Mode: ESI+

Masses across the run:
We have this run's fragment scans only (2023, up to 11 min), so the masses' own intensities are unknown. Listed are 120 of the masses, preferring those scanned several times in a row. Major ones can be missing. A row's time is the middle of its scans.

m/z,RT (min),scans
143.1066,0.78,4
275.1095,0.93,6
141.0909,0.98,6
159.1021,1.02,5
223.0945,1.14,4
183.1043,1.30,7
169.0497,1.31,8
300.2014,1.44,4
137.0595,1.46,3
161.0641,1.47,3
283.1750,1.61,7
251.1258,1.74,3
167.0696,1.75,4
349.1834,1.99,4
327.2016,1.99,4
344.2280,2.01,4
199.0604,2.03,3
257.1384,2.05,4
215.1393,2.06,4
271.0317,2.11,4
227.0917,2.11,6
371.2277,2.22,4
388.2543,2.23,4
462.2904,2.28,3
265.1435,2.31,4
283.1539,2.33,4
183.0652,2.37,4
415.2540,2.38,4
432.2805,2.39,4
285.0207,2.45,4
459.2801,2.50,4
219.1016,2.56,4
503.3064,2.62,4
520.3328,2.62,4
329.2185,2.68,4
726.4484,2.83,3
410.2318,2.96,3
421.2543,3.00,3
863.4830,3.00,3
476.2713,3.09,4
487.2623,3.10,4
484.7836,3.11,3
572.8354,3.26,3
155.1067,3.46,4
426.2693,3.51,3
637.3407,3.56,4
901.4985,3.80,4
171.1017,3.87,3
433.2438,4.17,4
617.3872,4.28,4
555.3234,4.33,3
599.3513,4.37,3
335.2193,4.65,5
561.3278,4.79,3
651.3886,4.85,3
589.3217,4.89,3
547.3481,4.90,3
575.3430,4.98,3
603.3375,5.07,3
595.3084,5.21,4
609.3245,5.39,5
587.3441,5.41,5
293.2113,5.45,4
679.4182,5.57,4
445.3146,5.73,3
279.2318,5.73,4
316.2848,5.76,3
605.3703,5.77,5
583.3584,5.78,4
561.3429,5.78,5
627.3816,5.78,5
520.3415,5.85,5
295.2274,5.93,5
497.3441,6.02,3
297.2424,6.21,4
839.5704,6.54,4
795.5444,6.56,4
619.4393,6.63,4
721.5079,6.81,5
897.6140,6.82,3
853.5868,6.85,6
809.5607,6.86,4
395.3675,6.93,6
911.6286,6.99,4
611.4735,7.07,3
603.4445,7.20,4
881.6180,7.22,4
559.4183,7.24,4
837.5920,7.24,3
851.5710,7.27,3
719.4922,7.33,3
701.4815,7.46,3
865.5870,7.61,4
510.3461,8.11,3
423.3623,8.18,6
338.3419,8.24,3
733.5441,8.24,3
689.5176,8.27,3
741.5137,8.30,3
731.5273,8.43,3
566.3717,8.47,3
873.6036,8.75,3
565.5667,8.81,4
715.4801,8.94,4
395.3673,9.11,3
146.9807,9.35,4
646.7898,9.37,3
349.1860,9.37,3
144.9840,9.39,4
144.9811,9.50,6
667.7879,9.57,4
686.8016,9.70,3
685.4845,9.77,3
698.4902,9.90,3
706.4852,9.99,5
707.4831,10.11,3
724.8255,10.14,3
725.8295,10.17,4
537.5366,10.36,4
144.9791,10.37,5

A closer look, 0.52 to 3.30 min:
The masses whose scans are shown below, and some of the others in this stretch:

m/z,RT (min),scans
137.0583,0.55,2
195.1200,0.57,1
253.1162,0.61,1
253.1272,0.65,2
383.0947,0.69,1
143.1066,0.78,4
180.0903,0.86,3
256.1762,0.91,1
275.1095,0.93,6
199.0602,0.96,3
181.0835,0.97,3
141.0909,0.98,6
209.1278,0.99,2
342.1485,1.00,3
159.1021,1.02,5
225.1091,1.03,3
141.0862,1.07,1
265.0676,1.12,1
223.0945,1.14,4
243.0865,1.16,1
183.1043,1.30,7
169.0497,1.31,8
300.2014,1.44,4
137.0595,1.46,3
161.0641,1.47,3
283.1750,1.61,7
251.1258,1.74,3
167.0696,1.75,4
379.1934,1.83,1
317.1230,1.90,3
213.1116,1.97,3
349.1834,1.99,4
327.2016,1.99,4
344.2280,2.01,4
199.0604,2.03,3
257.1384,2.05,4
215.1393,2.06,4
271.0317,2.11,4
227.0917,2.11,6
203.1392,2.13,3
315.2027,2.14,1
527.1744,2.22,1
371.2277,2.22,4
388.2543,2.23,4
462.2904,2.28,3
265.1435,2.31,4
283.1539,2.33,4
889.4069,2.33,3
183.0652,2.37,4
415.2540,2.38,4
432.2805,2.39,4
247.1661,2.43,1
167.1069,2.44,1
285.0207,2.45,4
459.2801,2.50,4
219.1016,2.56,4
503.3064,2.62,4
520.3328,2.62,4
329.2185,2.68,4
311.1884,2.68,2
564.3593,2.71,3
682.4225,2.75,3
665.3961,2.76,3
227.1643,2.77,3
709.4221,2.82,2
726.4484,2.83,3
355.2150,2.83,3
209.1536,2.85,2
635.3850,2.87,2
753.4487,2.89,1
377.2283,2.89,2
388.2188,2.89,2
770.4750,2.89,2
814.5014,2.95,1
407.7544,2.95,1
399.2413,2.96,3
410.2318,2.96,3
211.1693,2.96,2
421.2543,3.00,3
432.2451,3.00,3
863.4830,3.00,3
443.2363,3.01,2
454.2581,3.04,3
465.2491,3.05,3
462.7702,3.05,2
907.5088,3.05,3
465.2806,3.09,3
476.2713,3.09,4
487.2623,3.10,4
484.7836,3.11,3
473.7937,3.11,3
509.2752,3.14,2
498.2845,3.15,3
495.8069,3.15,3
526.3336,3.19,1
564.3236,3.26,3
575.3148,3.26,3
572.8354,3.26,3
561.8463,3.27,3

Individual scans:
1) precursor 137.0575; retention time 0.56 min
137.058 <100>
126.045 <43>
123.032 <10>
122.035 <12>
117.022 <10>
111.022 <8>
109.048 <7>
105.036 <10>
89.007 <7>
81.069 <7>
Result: By mass alone: 122.035 C5H4N3O+.

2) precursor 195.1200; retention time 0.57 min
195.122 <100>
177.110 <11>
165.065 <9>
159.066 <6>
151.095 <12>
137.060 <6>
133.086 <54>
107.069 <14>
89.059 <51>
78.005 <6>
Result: Losses from the precursor: H2O to 177.110.

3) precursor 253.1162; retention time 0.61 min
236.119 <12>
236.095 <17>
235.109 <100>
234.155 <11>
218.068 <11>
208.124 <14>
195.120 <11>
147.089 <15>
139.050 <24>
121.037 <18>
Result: Unassigned.

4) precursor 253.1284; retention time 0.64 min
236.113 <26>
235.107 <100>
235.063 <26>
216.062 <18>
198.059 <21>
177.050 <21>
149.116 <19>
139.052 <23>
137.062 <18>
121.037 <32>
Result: Unknown.

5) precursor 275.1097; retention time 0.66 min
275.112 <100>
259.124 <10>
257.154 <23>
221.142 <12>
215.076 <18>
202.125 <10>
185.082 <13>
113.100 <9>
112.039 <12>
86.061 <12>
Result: By mass alone: 112.039 C5H6NO2+.

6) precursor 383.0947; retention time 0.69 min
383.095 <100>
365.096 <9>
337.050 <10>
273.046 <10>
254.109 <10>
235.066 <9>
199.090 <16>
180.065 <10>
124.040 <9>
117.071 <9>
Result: Ion formula probably C15H20NaO10+. This scan alone may not settle the call.

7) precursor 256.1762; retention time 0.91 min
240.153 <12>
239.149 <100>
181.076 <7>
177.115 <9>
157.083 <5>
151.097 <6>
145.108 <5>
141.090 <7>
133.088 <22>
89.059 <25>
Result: Composition C10H26NO6+; not identified further. This scan alone may not settle the call. (p = 0.92).
Peak formulas, by exact mass:
239.149 C10H23O6+ loss of NH3
151.097 C6H15O4+
141.090 C8H13O2+
89.059 C4H9O2+

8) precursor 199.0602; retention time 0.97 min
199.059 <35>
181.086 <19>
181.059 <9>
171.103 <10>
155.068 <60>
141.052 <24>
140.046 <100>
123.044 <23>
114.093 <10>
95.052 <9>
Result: [M+H]+ of C9H10O5; best candidate, uncertain: Syringic acid, COc1cc(C(=O)O)cc(OC)c1O. (p = 0.58). Class: Benzene and substituted derivatives.
Possible structures for C9H10O5 [M+H]+ (probability):
Syringic acid, COc1cc(C(=O)O)cc(OC)c1O (58%)
3-Hydroxy-4,5-dimethoxybenzoic acid, COc1cc(C(=O)O)cc(O)c1OC (12%)
none of these (30%)
Peak formulas, by exact mass:
199.059 C9H11O5+ precursor
140.046 C7H8O3+•
123.044 C7H7O2+ loss of C2H4O3

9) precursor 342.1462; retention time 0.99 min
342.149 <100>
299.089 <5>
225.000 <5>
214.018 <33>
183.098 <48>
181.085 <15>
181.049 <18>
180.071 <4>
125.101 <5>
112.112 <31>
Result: Ion formula probably C15H24N3O4S+. This scan alone may not settle the call.

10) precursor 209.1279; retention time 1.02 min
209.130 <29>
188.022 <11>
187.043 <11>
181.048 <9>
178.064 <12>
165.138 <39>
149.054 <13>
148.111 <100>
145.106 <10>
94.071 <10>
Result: Ion formula probably C11H17N2O2+. (p = 0.61).
Peak formulas, by exact mass:
209.130 C11H17N2O2+ precursor
165.138 C10H17N2+ loss of CO2
148.111 C10H14N+ loss of CH3NO2

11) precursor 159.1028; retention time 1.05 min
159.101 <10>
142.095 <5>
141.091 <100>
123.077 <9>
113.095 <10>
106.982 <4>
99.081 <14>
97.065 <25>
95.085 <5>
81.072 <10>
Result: Losses from the precursor: C2H4O2 to 99.081. By mass alone: 99.081 C6H11O+, 97.065 C6H9O+, 95.085 C7H11+.

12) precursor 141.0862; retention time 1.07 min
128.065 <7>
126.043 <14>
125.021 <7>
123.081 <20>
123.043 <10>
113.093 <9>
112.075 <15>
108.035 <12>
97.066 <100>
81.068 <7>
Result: No confident match or formula.

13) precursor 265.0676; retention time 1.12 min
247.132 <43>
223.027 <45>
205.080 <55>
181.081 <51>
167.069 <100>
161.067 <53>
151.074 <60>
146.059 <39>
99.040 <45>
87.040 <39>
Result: Composition C11H14NaO6+; not identified further. Another ion of the same compound would help confirm this.

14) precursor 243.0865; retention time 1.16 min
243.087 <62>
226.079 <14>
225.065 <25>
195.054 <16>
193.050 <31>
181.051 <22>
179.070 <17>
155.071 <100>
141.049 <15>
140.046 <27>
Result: Composition C11H15O6+; not identified further. This scan alone may not settle the call.

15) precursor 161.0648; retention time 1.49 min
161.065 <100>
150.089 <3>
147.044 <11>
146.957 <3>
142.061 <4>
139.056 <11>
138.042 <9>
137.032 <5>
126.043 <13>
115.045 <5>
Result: No annotation.

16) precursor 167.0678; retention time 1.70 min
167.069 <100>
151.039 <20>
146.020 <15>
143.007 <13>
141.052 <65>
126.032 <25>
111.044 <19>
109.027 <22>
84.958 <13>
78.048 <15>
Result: By mass alone: 111.044 C6H7O2+.

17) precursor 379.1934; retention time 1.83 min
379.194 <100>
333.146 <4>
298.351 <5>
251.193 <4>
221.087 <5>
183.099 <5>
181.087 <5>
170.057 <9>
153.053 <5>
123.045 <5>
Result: Ion formula probably C15H32NaO9+. Another ion of the same compound would help confirm this.

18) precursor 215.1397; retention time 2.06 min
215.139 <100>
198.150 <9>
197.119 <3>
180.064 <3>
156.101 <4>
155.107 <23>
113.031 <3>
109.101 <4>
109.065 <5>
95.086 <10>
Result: Ion formula probably C10H19N2O3+. This scan alone may not settle the call.

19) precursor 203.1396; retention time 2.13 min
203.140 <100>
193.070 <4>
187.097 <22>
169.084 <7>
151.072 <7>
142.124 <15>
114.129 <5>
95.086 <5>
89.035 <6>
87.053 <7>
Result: Composition C9H19N2O3+; not identified further. This scan alone may not settle the call.

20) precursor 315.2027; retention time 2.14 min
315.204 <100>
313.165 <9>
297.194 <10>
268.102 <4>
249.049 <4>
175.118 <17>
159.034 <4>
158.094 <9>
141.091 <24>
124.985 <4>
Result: Ion formula probably C14H27N4O4+. This scan alone may not settle the call.

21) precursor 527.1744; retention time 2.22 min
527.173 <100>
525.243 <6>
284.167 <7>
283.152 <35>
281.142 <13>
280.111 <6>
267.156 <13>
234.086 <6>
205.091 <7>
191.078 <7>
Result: Ion formula probably C22H32NaO13+. This scan alone may not settle the call.

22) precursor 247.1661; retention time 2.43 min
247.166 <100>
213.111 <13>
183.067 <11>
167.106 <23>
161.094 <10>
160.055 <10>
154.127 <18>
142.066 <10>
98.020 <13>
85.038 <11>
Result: Unassigned.

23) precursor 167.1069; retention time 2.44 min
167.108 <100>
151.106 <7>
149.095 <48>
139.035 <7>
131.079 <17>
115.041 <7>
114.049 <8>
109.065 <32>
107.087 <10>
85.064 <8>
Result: Ion C10H15O2+, likely [M+H]+ of C10H14O2; structure open.

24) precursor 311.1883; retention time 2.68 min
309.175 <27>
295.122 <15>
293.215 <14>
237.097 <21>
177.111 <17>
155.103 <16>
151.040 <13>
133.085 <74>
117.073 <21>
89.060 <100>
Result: By mass alone: 89.060 C4H9O2+.

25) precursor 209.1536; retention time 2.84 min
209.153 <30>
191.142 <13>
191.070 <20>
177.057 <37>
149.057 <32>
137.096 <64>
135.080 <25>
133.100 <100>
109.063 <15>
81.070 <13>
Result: Composition C13H21O2+; not identified further. (p = 0.99).
Peak formulas, by exact mass:
209.153 C13H21O2+ precursor
191.142 C13H19O+ loss of H2O
137.096 C9H13O+ loss of C4H8O
135.080 C9H11O+ loss of C4H10O
133.100 C10H13+ loss of C3H8O2
81.070 C6H9+

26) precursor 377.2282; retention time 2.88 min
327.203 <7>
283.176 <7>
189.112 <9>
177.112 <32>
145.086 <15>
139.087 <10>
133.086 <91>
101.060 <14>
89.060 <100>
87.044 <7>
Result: Formula candidates: C17H33N2O7+, score 0.41. By mass alone: 145.086 C7H13O3+, 139.087 C7H11N2O+, 133.086 C6H13O3+, 101.060 C5H9O2+, 89.060 C4H9O2+, 87.044 C4H7O2+.

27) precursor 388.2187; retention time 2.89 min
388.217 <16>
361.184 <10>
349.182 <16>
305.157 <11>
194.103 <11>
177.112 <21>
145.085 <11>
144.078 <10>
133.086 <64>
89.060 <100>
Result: By mass alone: 133.086 C6H13O3+, 89.060 C4H9O2+.

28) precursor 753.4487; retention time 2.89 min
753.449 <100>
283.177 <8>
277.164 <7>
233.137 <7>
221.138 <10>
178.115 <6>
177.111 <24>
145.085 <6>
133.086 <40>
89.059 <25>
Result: Ion formula probably C33H69O18+. (p = 0.56).
Peak formulas, by exact mass:
753.449 C33H69O18+ precursor
277.164 C13H25O6+
221.138 C10H21O5+
177.111 C8H17O4+
145.085 C7H13O3+
133.086 C6H13O3+
89.059 C4H9O2+

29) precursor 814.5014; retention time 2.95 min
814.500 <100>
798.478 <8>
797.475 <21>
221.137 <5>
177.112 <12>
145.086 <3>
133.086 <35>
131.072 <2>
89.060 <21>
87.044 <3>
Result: Ion formula probably C35H76NO19+. This scan alone may not settle the call. (p = 0.73).
Possible structures for C35H72O19 [M+NH4]+ (probability):
OCCOCCOCCOCCOCC(COCCOCCOCCO)(COCCOCCOCCOCCO)COCCOCCOCCOCCO (24%)
none of these (76%)
Peak formulas, by exact mass:
814.500 C35H76NO19+ precursor
797.475 C35H73O19+ loss of NH3
177.112 C8H17O4+
145.086 C7H13O3+
133.086 C6H13O3+
89.060 C4H9O2+
87.044 C4H7O2+

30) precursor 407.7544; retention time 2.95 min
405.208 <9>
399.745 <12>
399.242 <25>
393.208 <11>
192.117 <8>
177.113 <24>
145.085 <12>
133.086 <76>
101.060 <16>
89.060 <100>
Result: By mass alone: 133.086 C6H13O3+, 101.060 C5H9O2+, 89.060 C4H9O2+.

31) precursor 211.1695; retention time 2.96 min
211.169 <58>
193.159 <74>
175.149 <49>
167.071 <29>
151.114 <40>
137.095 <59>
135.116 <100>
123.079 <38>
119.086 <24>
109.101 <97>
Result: Composition C13H23O2+; not identified further. Possibly formed in the source. (p = 1.00).
Peak formulas, by exact mass:
211.169 C13H23O2+ precursor
193.159 C13H21O+ loss of H2O
175.149 C13H19+ loss of 2 H2O
137.095 C9H13O+ loss of C4H10O
135.116 C10H15+ loss of C3H8O2
123.079 C8H11O+ loss of C5H12O
109.101 C8H13+

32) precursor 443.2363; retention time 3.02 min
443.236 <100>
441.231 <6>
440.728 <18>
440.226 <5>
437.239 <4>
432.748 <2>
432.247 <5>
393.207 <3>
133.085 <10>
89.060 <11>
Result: By mass alone: 89.060 C4H9O2+.

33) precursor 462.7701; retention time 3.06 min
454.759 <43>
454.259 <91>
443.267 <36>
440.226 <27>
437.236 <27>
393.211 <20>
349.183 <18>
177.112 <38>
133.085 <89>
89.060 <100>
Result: By mass alone: 89.060 C4H9O2+.

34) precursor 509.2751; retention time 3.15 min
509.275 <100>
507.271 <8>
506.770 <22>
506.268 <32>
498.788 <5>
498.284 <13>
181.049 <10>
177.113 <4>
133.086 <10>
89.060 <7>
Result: By mass alone: 133.086 C6H13O3+, 89.060 C4H9O2+.

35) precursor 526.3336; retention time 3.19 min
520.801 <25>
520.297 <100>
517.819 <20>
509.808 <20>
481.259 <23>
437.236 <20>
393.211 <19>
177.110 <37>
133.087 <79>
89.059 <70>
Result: By mass alone: 89.059 C4H9O2+.

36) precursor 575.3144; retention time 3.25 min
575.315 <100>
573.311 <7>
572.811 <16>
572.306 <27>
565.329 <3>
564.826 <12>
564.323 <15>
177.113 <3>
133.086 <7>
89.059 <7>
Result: By mass alone: 133.086 C6H13O3+, 89.059 C4H9O2+.

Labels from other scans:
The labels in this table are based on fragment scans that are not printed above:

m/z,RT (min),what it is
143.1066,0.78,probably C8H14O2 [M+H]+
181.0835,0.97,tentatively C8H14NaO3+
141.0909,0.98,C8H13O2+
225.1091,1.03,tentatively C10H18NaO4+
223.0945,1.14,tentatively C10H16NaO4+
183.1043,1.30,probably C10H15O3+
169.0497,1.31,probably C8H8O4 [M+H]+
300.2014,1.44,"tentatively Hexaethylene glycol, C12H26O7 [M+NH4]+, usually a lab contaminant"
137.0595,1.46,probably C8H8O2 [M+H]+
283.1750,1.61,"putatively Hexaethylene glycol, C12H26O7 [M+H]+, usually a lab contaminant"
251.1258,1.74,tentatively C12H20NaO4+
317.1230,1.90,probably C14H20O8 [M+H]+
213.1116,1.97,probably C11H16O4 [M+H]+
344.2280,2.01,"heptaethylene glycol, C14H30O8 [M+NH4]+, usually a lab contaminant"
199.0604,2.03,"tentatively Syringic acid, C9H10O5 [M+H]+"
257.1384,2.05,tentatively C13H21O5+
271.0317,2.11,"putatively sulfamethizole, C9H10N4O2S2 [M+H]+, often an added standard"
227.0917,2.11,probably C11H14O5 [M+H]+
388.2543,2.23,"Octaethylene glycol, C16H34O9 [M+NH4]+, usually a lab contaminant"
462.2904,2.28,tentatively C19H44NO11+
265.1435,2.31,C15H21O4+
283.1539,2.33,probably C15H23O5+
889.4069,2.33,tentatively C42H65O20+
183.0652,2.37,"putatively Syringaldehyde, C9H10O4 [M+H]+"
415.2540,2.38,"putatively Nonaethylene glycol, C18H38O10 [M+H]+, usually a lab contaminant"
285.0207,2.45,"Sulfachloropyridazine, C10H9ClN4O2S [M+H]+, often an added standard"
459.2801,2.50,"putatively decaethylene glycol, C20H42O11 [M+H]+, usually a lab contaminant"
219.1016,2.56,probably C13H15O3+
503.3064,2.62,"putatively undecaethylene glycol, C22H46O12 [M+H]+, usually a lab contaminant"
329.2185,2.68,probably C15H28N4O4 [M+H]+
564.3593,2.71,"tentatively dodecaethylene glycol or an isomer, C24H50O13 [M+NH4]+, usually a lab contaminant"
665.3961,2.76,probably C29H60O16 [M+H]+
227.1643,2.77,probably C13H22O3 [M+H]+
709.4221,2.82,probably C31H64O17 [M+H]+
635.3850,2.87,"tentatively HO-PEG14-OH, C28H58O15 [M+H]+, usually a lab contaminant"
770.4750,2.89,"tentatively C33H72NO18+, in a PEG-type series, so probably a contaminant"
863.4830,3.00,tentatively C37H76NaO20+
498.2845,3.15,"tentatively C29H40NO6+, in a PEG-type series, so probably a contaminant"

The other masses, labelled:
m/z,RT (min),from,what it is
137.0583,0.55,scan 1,unknown
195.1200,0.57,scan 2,unknown
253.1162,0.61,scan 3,unknown
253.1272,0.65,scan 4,unknown
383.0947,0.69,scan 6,tentatively C15H20NaO10+
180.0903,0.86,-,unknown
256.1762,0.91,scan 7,probably C10H26NO6+
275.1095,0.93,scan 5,unknown
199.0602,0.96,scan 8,"tentatively Syringic acid, C9H10O5 [M+H]+"
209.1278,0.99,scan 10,tentatively C11H17N2O2+
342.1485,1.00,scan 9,tentatively C15H24N3O4S+
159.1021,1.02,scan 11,unknown
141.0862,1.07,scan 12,unknown
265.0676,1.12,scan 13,probably C11H14NaO6+
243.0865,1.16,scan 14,probably C11H15O6+
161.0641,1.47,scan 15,unknown
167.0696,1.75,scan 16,unknown
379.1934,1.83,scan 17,tentatively C15H32NaO9+
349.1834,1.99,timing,"probably [M+Na]+ of the molecule that gives 344.2280 (heptaethylene glycol), usually a lab contaminant"
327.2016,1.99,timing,"probably [M+H]+ of the molecule that gives 344.2280 (heptaethylene glycol), usually a lab contaminant"
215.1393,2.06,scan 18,tentatively C10H19N2O3+
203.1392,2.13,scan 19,probably C9H19N2O3+
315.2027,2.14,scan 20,tentatively C14H27N4O4+
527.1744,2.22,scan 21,tentatively C22H32NaO13+
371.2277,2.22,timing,"probably [M+H]+ of the molecule that gives 388.2543 (Octaethylene glycol), usually a lab contaminant"
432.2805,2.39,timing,"probably [M+NH4]+ of the molecule that gives 415.2540 (putatively Nonaethylene glycol), usually a lab contaminant"
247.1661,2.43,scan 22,unknown
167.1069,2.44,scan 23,probably C10H14O2 [M+H]+
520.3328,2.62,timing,"probably [M+NH4]+ of the molecule that gives 503.3064 (putatively undecaethylene glycol), usually a lab contaminant"
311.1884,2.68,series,"likely an ethoxylated polymer, one of a series 44.026 Da apart in neutral mass"
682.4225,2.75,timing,probably [M+NH4]+ of the molecule that gives 665.3961 (C29H60O16)
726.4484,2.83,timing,probably [M+NH4]+ of the molecule that gives 709.4221 (C31H64O17)
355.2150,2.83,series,"likely an ethoxylated polymer, one of a series 44.026 Da apart in neutral mass"
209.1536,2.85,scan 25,C13H21O2+
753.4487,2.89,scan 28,tentatively C33H69O18+
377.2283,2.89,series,"likely an ethoxylated polymer, one of a series 44.026 Da apart in neutral mass"
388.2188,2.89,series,"likely an ethoxylated polymer, one of a series 44.026 Da apart in neutral mass"
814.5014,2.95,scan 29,"tentatively C35H76NO19+, in a PEG-type series, so probably a contaminant"
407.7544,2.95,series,"likely an ethoxylated polymer, one of a series 44.026 Da apart in neutral mass"
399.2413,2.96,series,"likely an ethoxylated polymer, one of a series 44.026 Da apart in neutral mass"
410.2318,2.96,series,"likely an ethoxylated polymer, one of a series 44.026 Da apart in neutral mass"
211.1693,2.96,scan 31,C13H23O2+
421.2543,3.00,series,"likely an ethoxylated polymer, one of a series 44.026 Da apart in neutral mass"
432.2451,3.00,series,"likely an ethoxylated polymer, one of a series 44.026 Da apart in neutral mass"
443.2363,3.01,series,"likely an ethoxylated polymer, one of a series 44.026 Da apart in neutral mass"
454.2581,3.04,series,"likely an ethoxylated polymer, one of a series 44.026 Da apart in neutral mass"
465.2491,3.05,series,"likely an ethoxylated polymer, one of a series 44.026 Da apart in neutral mass"
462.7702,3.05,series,"likely an ethoxylated polymer, one of a series 44.026 Da apart in neutral mass"
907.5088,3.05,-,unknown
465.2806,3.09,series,"likely an ethoxylated polymer, one of a series 44.026 Da apart in neutral mass"
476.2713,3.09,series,"likely an ethoxylated polymer, one of a series 44.026 Da apart in neutral mass"
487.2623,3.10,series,"likely an ethoxylated polymer, one of a series 44.026 Da apart in neutral mass"
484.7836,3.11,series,"likely an ethoxylated polymer, one of a series 44.026 Da apart in neutral mass"
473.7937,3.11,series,"likely an ethoxylated polymer, one of a series 44.026 Da apart in neutral mass"
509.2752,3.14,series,"likely an ethoxylated polymer, one of a series 44.026 Da apart in neutral mass"
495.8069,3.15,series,"likely an ethoxylated polymer, one of a series 44.026 Da apart in neutral mass"
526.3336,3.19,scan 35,unknown
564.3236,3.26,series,"likely an ethoxylated polymer, one of a series 44.026 Da apart in neutral mass"
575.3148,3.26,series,"likely an ethoxylated polymer, one of a series 44.026 Da apart in neutral mass"
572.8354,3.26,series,"likely an ethoxylated polymer, one of a series 44.026 Da apart in neutral mass"
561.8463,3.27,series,"likely an ethoxylated polymer, one of a series 44.026 Da apart in neutral mass"

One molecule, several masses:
- At 2.01 min, 3 masses probably come from one molecule, heptaethylene glycol (C14H30O8), usually a lab contaminant: 344.2280 [M+NH4]+, 327.2016 [M+H]+ and 349.1834 [M+Na]+.
- At 2.23 min, 2 masses probably come from one molecule, Octaethylene glycol (C16H34O9), usually a lab contaminant: 388.2543 [M+NH4]+ and 371.2277 [M+H]+.
- At 2.38 min, 2 masses probably come from one molecule, putatively Nonaethylene glycol (C18H38O10), usually a lab contaminant: 415.2540 [M+H]+ and 432.2805 [M+NH4]+.
- At 2.62 min, 2 masses probably come from one molecule, putatively undecaethylene glycol (C22H46O12), usually a lab contaminant: 503.3064 [M+H]+ and 520.3328 [M+NH4]+.
- At 2.76 min, 2 masses probably come from one molecule, C29H60O16: 665.3961 [M+H]+ and 682.4225 [M+NH4]+.
- At 2.82 min, 2 masses probably come from one molecule, C31H64O17: 709.4221 [M+H]+ and 726.4484 [M+NH4]+.